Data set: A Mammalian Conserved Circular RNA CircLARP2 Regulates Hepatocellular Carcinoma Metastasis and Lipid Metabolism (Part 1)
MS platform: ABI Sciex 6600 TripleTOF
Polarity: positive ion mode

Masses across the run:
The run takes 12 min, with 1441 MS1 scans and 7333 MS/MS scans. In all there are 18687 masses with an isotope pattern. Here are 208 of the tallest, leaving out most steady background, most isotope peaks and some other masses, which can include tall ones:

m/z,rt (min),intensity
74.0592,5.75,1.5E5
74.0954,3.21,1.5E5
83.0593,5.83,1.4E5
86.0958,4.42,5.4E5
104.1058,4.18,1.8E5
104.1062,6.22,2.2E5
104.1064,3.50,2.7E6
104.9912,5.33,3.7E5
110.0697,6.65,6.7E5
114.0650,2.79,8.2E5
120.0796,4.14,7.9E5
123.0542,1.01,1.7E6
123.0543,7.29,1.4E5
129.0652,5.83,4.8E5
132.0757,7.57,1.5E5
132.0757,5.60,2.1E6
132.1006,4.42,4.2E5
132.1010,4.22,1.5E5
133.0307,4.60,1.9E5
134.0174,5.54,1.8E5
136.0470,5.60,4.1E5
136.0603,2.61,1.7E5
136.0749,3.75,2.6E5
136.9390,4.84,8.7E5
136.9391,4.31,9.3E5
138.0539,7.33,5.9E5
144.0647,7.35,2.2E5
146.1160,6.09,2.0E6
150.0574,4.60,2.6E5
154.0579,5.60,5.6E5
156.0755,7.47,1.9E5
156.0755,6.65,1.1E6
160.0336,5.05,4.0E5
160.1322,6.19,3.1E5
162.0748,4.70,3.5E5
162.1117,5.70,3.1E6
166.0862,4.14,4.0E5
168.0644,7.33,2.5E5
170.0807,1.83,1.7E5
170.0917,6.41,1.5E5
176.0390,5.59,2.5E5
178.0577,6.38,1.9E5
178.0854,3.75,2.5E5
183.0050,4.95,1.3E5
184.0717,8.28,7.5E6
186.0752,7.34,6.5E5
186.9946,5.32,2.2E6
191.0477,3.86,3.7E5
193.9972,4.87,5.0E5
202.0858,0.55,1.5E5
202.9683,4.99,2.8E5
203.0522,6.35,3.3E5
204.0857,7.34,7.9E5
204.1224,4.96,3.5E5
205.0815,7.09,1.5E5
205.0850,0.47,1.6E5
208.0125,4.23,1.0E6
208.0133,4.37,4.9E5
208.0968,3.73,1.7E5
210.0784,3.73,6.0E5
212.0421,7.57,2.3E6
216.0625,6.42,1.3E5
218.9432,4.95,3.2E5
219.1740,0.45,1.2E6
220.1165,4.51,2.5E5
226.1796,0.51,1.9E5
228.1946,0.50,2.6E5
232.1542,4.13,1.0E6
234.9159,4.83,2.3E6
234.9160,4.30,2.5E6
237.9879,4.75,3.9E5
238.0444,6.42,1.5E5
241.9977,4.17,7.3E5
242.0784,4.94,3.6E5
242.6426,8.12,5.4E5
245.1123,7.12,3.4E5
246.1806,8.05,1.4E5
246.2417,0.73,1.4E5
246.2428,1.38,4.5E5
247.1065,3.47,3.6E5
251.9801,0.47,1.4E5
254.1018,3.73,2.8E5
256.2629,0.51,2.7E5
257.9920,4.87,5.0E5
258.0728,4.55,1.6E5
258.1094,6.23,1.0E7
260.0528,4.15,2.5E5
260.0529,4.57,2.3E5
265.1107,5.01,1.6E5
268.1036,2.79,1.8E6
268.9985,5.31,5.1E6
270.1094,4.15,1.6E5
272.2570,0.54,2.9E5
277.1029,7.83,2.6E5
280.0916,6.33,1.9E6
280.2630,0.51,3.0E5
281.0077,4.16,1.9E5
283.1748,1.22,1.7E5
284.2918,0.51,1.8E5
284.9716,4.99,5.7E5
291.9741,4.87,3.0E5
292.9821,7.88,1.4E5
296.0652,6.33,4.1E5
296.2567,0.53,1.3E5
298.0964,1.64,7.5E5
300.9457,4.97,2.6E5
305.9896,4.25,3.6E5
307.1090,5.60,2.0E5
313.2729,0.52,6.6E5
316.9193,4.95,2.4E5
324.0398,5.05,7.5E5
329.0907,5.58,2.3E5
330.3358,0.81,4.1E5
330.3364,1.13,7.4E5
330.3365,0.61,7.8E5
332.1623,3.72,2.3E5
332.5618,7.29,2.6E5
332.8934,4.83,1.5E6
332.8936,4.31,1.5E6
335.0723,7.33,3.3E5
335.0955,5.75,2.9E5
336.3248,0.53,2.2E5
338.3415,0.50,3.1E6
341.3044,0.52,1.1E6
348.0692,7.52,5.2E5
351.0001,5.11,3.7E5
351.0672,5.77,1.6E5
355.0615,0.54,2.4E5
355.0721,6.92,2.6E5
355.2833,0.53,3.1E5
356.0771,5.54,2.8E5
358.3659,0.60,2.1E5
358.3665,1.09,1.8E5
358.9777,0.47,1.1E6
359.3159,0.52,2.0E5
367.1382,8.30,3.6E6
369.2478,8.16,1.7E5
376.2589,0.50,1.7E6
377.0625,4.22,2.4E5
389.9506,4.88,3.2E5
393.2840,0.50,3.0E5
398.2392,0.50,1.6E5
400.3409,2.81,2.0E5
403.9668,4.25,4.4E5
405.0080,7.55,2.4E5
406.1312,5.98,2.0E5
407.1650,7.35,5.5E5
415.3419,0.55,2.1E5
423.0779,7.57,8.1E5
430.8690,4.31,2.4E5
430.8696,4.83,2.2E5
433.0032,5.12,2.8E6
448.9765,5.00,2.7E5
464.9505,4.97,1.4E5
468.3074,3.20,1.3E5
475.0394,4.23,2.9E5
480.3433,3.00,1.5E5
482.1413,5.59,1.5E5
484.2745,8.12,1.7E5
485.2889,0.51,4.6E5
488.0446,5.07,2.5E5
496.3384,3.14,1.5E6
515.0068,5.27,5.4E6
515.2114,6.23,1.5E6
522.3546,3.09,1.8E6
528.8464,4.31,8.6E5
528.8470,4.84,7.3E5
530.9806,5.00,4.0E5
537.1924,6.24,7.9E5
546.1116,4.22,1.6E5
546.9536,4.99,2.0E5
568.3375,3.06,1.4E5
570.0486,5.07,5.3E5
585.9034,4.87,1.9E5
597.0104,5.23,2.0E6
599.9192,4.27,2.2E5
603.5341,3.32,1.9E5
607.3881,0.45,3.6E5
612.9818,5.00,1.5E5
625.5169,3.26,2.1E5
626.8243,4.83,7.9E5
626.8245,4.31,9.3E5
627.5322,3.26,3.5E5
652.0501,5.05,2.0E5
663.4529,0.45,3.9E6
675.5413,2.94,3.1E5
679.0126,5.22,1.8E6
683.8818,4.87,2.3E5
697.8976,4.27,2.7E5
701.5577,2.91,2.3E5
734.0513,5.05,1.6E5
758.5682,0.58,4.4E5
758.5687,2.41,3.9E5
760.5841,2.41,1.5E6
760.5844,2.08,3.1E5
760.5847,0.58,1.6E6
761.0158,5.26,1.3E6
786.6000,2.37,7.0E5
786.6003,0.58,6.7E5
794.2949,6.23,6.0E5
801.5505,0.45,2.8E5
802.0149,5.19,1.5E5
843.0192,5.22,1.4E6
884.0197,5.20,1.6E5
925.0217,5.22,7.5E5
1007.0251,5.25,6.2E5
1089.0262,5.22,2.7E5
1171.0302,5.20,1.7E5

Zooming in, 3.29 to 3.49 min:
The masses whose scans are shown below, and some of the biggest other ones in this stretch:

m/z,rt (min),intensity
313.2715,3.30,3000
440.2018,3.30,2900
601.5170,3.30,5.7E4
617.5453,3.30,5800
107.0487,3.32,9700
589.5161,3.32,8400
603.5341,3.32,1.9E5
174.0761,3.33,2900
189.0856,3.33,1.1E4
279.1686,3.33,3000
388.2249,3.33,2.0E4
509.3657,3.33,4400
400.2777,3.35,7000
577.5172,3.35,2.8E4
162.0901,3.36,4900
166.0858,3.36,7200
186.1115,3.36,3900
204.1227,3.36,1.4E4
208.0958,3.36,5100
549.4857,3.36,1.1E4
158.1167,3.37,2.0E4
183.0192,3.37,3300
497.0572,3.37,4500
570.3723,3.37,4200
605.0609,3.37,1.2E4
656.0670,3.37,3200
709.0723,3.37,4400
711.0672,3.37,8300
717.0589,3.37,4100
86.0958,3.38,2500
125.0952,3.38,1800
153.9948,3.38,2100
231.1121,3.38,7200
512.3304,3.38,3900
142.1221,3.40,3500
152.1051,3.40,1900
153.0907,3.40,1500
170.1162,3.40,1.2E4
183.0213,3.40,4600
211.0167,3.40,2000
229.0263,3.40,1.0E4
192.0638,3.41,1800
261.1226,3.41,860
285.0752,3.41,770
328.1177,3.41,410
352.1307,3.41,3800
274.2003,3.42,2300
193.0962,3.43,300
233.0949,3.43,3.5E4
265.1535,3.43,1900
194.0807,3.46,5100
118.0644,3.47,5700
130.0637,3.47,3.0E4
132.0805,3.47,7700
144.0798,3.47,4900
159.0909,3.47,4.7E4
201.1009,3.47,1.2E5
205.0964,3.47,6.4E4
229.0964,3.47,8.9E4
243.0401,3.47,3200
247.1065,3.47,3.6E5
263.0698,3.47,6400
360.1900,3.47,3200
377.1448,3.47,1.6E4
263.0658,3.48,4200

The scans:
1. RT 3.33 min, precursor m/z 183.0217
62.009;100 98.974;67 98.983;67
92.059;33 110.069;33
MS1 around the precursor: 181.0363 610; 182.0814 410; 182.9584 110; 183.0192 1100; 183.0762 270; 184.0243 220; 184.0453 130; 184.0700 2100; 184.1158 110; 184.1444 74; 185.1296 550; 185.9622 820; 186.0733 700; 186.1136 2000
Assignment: Tentative composition C10H8KO+. Another ion of the same compound would help confirm this. Some main peaks are unassigned, so the spectrum may be mixed.

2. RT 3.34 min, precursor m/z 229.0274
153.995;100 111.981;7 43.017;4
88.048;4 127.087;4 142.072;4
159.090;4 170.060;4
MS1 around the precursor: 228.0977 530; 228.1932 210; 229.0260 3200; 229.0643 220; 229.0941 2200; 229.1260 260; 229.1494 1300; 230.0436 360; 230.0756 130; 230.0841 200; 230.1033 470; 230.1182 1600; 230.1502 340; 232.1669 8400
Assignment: Tentative composition C11H10KO3+. Another ion of the same compound would help confirm this. Some main peaks are unassigned, so the spectrum may be mixed. The spectrum may be mixed.

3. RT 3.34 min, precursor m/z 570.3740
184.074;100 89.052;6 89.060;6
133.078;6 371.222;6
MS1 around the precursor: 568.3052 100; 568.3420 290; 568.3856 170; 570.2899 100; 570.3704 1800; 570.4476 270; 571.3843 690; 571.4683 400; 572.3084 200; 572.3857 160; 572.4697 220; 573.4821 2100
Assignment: Small ions: 89.060 C4H9O2+. Formula candidates: C27H57NO9P+ 0.35. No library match.

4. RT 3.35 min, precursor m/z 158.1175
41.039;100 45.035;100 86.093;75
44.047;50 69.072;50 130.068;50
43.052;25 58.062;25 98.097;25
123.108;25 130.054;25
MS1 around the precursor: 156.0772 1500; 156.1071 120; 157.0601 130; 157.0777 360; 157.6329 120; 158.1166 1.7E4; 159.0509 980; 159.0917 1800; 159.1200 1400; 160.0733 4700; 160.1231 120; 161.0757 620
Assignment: Composition C8H16NO2+; not identified further. This scan alone may not settle the call. Some main peaks are unassigned, so the spectrum may be mixed.

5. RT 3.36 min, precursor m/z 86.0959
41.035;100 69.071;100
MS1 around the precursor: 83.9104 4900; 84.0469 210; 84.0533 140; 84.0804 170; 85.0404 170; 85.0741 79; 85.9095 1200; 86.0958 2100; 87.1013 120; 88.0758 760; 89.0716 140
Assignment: Composition C5H12N+; not identified further. Confidence 1.00.
Peaks: 69.071 C5H9+ loss of NH3

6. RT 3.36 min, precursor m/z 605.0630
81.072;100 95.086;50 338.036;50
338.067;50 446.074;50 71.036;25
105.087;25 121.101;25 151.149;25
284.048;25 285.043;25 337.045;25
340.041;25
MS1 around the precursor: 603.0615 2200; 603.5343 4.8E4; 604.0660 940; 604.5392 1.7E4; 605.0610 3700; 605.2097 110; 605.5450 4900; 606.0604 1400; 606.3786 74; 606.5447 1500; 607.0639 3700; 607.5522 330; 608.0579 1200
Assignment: Small ions: 151.149 C11H19+, 121.101 C9H13+, 95.086 C7H11+. No confident formula. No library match. The spectrum may be mixed.

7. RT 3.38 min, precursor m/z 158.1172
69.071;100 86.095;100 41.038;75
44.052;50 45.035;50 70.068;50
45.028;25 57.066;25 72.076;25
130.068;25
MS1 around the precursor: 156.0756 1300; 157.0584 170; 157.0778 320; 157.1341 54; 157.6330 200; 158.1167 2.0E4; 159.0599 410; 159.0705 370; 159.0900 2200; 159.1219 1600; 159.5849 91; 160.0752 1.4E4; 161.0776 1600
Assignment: Composition C8H16NO2+; not identified further. Some main peaks are unassigned, so the spectrum may be mixed.

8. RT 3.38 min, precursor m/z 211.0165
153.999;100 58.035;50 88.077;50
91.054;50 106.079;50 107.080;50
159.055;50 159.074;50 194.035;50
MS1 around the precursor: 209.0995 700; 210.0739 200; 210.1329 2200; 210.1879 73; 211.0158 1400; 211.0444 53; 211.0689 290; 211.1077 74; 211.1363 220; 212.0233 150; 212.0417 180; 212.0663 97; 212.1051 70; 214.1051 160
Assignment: Tentative composition C8H7N2O3S+. Another ion of the same compound would help confirm this. Some main peaks are unassigned, so the spectrum may be mixed.

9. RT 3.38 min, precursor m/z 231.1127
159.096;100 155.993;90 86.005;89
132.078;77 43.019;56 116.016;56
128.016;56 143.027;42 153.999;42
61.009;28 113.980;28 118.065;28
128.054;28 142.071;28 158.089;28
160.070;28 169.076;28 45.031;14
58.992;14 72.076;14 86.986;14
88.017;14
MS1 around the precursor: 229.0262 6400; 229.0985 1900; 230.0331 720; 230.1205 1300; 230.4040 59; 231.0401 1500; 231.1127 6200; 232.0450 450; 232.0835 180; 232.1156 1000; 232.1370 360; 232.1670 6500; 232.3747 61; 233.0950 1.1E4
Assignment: Small ions: 118.065 C8H8N+. No confident formula. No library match.

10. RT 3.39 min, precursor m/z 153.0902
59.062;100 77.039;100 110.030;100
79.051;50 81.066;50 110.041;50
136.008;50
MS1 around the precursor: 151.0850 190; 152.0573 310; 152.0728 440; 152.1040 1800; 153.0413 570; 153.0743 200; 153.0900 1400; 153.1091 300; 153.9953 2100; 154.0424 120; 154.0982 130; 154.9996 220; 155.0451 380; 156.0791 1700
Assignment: Tentative composition C9H13O2+. Another ion of the same compound would help confirm this. Some main peaks are unassigned, so the spectrum may be mixed.

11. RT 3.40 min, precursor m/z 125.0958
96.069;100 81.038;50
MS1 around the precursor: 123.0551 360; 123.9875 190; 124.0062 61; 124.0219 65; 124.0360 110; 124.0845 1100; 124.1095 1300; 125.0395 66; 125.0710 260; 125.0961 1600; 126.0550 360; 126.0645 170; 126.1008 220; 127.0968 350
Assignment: Tentative composition C8H13O+. Another ion of the same compound would help confirm this. Some main peaks are unassigned, so the spectrum may be mixed.

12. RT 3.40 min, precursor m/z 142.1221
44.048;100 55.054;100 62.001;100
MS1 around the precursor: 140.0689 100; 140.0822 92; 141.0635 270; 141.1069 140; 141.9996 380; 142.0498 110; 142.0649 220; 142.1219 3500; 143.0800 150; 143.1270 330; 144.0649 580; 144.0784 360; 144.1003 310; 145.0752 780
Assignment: Composition C8H16NO+; not identified further. This scan alone may not settle the call. Some main peaks are unassigned, so the spectrum may be mixed.

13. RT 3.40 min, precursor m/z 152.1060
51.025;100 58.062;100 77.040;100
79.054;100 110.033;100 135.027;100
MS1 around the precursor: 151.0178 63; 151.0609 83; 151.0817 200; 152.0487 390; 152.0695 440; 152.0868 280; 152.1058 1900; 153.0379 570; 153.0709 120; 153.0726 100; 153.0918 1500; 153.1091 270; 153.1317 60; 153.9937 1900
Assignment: Tentative composition C9H14NO+. Some main peaks are unassigned, so the spectrum may be mixed.

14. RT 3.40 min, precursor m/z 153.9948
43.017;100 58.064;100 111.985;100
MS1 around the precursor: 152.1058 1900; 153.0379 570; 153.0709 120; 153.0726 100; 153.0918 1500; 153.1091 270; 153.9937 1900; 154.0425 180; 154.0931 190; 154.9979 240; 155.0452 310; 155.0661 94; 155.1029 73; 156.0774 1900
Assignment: Composition C6H4NO2S+; not identified further. Possibly formed in the source.

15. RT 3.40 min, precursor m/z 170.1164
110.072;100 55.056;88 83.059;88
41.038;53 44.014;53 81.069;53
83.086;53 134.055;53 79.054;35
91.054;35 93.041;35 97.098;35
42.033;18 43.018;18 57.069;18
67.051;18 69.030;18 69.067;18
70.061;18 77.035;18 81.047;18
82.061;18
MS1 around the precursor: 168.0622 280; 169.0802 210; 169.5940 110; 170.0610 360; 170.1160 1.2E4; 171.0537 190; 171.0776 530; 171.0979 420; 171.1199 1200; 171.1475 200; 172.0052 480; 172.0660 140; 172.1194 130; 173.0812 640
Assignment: Tentative composition C9H16NO2+. Some main peaks are unassigned, so the spectrum may be mixed.

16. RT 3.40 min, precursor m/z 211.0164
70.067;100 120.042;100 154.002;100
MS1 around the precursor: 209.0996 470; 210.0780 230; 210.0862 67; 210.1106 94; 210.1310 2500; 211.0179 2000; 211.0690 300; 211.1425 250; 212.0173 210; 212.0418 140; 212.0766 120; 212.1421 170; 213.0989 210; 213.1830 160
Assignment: Composition C8H7N2O3S+; not identified further. Another ion of the same compound would help confirm this. Some main peaks are unassigned, so the spectrum may be mixed.

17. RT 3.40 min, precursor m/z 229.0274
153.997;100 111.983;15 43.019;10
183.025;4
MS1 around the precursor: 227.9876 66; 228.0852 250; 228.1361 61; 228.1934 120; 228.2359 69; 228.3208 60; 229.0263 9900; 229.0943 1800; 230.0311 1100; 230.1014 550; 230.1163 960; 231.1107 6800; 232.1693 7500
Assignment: Composition C8H9N2O4S+; not identified further. This scan alone may not settle the call.

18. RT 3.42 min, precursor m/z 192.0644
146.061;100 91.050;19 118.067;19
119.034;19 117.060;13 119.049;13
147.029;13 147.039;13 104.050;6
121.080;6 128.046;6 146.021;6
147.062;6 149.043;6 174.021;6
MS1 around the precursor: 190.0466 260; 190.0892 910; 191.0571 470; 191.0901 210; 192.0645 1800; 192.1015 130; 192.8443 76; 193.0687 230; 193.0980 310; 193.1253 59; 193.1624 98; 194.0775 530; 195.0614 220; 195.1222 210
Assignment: Tentatively 5-hydroxyindole-3-acetic acid, O=C(O)Cc1c[nH]c2ccc(O)cc12 or a related isomer (C10H9NO3, [M+H]+). This scan alone may not settle the call. Confidence 0.53.
Peaks: 104.050 C7H6N+ loss of C3H4O3; 119.049 C8H7O+ loss of C2H3NO2; 146.061 C9H8NO+ loss of CH2O2
Chance of each structure for C10H9NO3 [M+H]+: 5-hydroxyindole-3-acetic acid, O=C(O)Cc1c[nH]c2ccc(O)cc12: 21%; none of these: 79%

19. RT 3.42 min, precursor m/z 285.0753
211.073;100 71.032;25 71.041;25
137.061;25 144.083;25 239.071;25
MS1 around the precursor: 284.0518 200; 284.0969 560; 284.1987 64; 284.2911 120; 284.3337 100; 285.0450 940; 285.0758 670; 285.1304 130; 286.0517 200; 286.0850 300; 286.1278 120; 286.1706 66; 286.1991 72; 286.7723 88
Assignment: Tentative composition C16H13O5+. Some main peaks are unassigned, so the spectrum may be mixed. The spectrum may be mixed.

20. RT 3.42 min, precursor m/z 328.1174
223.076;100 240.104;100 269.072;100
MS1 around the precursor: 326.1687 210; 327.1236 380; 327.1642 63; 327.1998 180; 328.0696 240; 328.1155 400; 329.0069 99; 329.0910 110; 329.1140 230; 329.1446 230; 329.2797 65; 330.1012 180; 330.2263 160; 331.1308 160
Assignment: Tentative composition C18H18NO5+. The spectrum may be mixed.

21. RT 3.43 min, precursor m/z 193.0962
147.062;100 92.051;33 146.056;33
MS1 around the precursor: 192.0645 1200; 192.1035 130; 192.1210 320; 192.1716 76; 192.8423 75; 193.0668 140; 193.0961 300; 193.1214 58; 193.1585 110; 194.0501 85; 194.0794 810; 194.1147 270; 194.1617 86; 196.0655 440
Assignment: Tentative composition C10H13N2O2+. Another ion of the same compound would help confirm this. Some main peaks are unassigned, so the spectrum may be mixed. The spectrum may be mixed.

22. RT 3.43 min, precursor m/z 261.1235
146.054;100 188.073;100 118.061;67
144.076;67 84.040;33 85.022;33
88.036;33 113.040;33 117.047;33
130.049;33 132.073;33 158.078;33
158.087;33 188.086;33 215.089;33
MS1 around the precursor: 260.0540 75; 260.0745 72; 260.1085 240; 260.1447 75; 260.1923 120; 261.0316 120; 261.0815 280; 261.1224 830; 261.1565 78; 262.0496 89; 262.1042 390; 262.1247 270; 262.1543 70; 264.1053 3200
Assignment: Tentative composition C14H17N2O3+. This scan alone may not settle the call. Some main peaks are unassigned, so the spectrum may be mixed.

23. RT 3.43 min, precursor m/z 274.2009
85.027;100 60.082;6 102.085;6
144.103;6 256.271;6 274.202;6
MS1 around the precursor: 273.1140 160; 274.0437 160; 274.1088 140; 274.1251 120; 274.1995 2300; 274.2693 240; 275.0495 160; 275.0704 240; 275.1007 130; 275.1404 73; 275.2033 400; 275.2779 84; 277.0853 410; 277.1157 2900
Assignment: Tentative composition C14H28NO4+. Confidence 0.81.
Peaks: 60.082 C3H10N+; 85.027 C4H5O2+ loss of C10H23NO2; 144.103 C7H14NO2+ loss of C7H14O2; 274.202 C14H28NO4+ (precursor)

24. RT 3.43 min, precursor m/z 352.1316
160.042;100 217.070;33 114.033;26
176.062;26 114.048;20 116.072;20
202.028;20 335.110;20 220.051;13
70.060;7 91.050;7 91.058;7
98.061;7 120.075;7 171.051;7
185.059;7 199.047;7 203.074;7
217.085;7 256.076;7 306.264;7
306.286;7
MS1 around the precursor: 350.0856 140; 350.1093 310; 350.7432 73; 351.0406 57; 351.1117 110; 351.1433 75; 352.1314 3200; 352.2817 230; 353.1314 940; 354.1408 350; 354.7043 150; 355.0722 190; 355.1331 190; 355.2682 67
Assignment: Composition C16H22N3O4S+; not identified further. This scan alone may not settle the call. Confidence 0.97.
Peaks: 91.050 C2H7N2O2+; 91.058 C4H11S+; 98.061 C5H8NO+; 116.072 C5H10NO2+; 120.075 C3H10N3O2+; 160.042 C6H10NO2S+ loss of C10H12N2O2; 202.028 C6H8N3O3S+ loss of C10H14O; 203.074 C9H15O3S+ loss of C7H7N3O; 217.085 C13H13O3+ loss of C3H9N3OS; 256.076 C10H14N3O3S+ loss of C6H8O
Chance of each structure: Penicillin G, CC1(C)SC2C(NC(=O)Cc3ccccc3)C(=O)N2C1C(=O)O as [M+NH4]+: 21%; Epicillin, CC1(C)SC2C(NC(=O)C(N)C3=CCC=CC3)C(=O)N2C1C(=O)O as [M+H]+: 9%; CC(C)(S)C1C(=O)OC2C(NC(=O)Cc3ccccc3)C(=O)N21 as [M+NH4]+: 4%; none of these: 66%

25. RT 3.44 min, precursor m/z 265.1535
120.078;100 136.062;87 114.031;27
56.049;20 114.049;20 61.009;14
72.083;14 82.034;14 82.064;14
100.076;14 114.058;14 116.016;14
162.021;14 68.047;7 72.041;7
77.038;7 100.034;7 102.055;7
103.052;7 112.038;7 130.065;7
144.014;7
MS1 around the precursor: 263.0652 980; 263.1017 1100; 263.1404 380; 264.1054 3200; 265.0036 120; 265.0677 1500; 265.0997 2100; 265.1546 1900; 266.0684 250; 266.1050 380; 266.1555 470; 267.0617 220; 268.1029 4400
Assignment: Tentative composition C14H21N2O3+. This scan alone may not settle the call. Confidence 0.82. The spectrum may be mixed.
Peaks: 56.049 C3H6N+; 77.038 C6H5+ loss of C8H16N2O3; 82.064 C5H8N+ loss of C9H13NO3; 100.076 C5H10NO+ loss of C9H11NO2; 102.055 C4H8NO2+ loss of C10H13NO; 112.038 C5H6NO2+ loss of C9H15NO; 130.065 C9H8N+ loss of C5H13NO3

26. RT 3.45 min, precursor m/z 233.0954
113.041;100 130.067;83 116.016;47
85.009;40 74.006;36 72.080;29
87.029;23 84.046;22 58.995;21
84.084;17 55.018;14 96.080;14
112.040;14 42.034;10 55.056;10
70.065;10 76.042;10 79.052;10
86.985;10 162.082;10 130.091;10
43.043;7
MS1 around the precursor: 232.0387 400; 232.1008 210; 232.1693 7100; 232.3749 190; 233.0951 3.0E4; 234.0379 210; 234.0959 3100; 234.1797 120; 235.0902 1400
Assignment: Ion C9H17N2O3S+, likely [M+H]+ of C9H16N2O3S; structure open. Confidence 0.91. Likely class: Carboxylic acids and derivatives.
Peaks: 42.034 C2H4N+ loss of C7H13NO3S; 55.018 C3H3O+ loss of C6H14N2O2S; 58.995 C2H3S+ loss of C7H14N2O3; 70.065 C4H8N+ loss of C5H9NO3S; 72.080 C4H10N+ loss of C5H7NO3S; 74.006 C2H4NS+ loss of C7H13NO3; 84.046 C4H6NO+ loss of C5H11NO2S; 85.009 C4H5S+ loss of C5H12N2O3; 96.080 C6H10N+ loss of C3H7NO3S; 112.040 C5H6NO2+ loss of C4H11NOS; 113.041 C6H9S+ loss of C3H8N2O3; 116.016 C4H6NOS+ loss of C5H11NO2
Chance of each structure for C9H16N2O3S [M+H]+: CCCC1NC(C(=O)NCC(=O)O)CS1 (in silico): 11%; CC(C)C1NC(C(=O)NCC(=O)O)CS1 (in silico): 4%; none of these: 85%

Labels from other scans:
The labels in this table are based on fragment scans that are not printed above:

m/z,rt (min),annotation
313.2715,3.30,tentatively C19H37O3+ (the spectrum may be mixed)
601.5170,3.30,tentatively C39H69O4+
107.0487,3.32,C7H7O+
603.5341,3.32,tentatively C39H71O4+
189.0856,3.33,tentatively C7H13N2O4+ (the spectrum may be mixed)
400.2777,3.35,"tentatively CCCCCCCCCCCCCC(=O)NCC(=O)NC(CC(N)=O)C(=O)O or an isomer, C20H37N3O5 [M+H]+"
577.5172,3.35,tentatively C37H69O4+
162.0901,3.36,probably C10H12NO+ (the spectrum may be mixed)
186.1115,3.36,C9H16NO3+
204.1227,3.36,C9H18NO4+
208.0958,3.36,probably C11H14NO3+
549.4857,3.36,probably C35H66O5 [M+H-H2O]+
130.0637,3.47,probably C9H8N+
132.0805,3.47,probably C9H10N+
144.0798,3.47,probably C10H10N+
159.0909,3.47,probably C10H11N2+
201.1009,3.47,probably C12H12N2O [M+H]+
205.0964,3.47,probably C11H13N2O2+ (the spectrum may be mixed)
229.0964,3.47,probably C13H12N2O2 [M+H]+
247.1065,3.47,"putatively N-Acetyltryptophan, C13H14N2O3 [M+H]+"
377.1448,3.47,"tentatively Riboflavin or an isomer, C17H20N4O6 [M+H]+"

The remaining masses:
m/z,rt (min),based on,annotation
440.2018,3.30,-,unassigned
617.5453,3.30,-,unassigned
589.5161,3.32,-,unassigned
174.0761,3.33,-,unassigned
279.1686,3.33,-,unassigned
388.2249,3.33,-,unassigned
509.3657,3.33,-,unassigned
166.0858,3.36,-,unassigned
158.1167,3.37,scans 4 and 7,probably C8H16NO2+ (the spectrum may be mixed)
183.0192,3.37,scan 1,tentatively C10H8KO+ (the spectrum may be mixed)
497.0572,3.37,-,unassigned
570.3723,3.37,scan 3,unassigned
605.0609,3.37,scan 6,unassigned
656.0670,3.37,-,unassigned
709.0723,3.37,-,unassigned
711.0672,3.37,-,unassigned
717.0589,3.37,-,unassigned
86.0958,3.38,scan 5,C5H12N+
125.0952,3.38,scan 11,tentatively C8H13O+ (the spectrum may be mixed)
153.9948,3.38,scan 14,probably C6H4NO2S+
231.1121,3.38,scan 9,unassigned
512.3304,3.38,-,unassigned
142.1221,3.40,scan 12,probably C8H16NO+ (the spectrum may be mixed)
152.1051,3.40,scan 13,tentatively C9H14NO+ (the spectrum may be mixed)
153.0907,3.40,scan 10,tentatively C9H13O2+ (the spectrum may be mixed)
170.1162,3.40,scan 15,tentatively C9H16NO2+ (the spectrum may be mixed)
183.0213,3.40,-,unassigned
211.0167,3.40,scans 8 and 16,tentatively C8H7N2O3S+ (the spectrum may be mixed)
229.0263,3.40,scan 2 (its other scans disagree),tentatively C11H10KO3+ (the spectrum may be mixed)
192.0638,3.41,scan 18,"tentatively 5-hydroxyindole-3-acetic acid or an isomer, C10H9NO3 [M+H]+"
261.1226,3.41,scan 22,tentatively C14H17N2O3+ (the spectrum may be mixed)
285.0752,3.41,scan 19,tentatively C16H13O5+ (the spectrum may be mixed)
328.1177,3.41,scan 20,tentatively C18H18NO5+ (the spectrum may be mixed)
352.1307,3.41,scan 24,probably C16H22N3O4S+
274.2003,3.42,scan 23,tentatively C14H28NO4+
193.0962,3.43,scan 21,tentatively C10H13N2O2+ (the spectrum may be mixed)
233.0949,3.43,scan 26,probably C9H16N2O3S [M+H]+
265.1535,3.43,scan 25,tentatively C14H21N2O3+ (the spectrum may be mixed)
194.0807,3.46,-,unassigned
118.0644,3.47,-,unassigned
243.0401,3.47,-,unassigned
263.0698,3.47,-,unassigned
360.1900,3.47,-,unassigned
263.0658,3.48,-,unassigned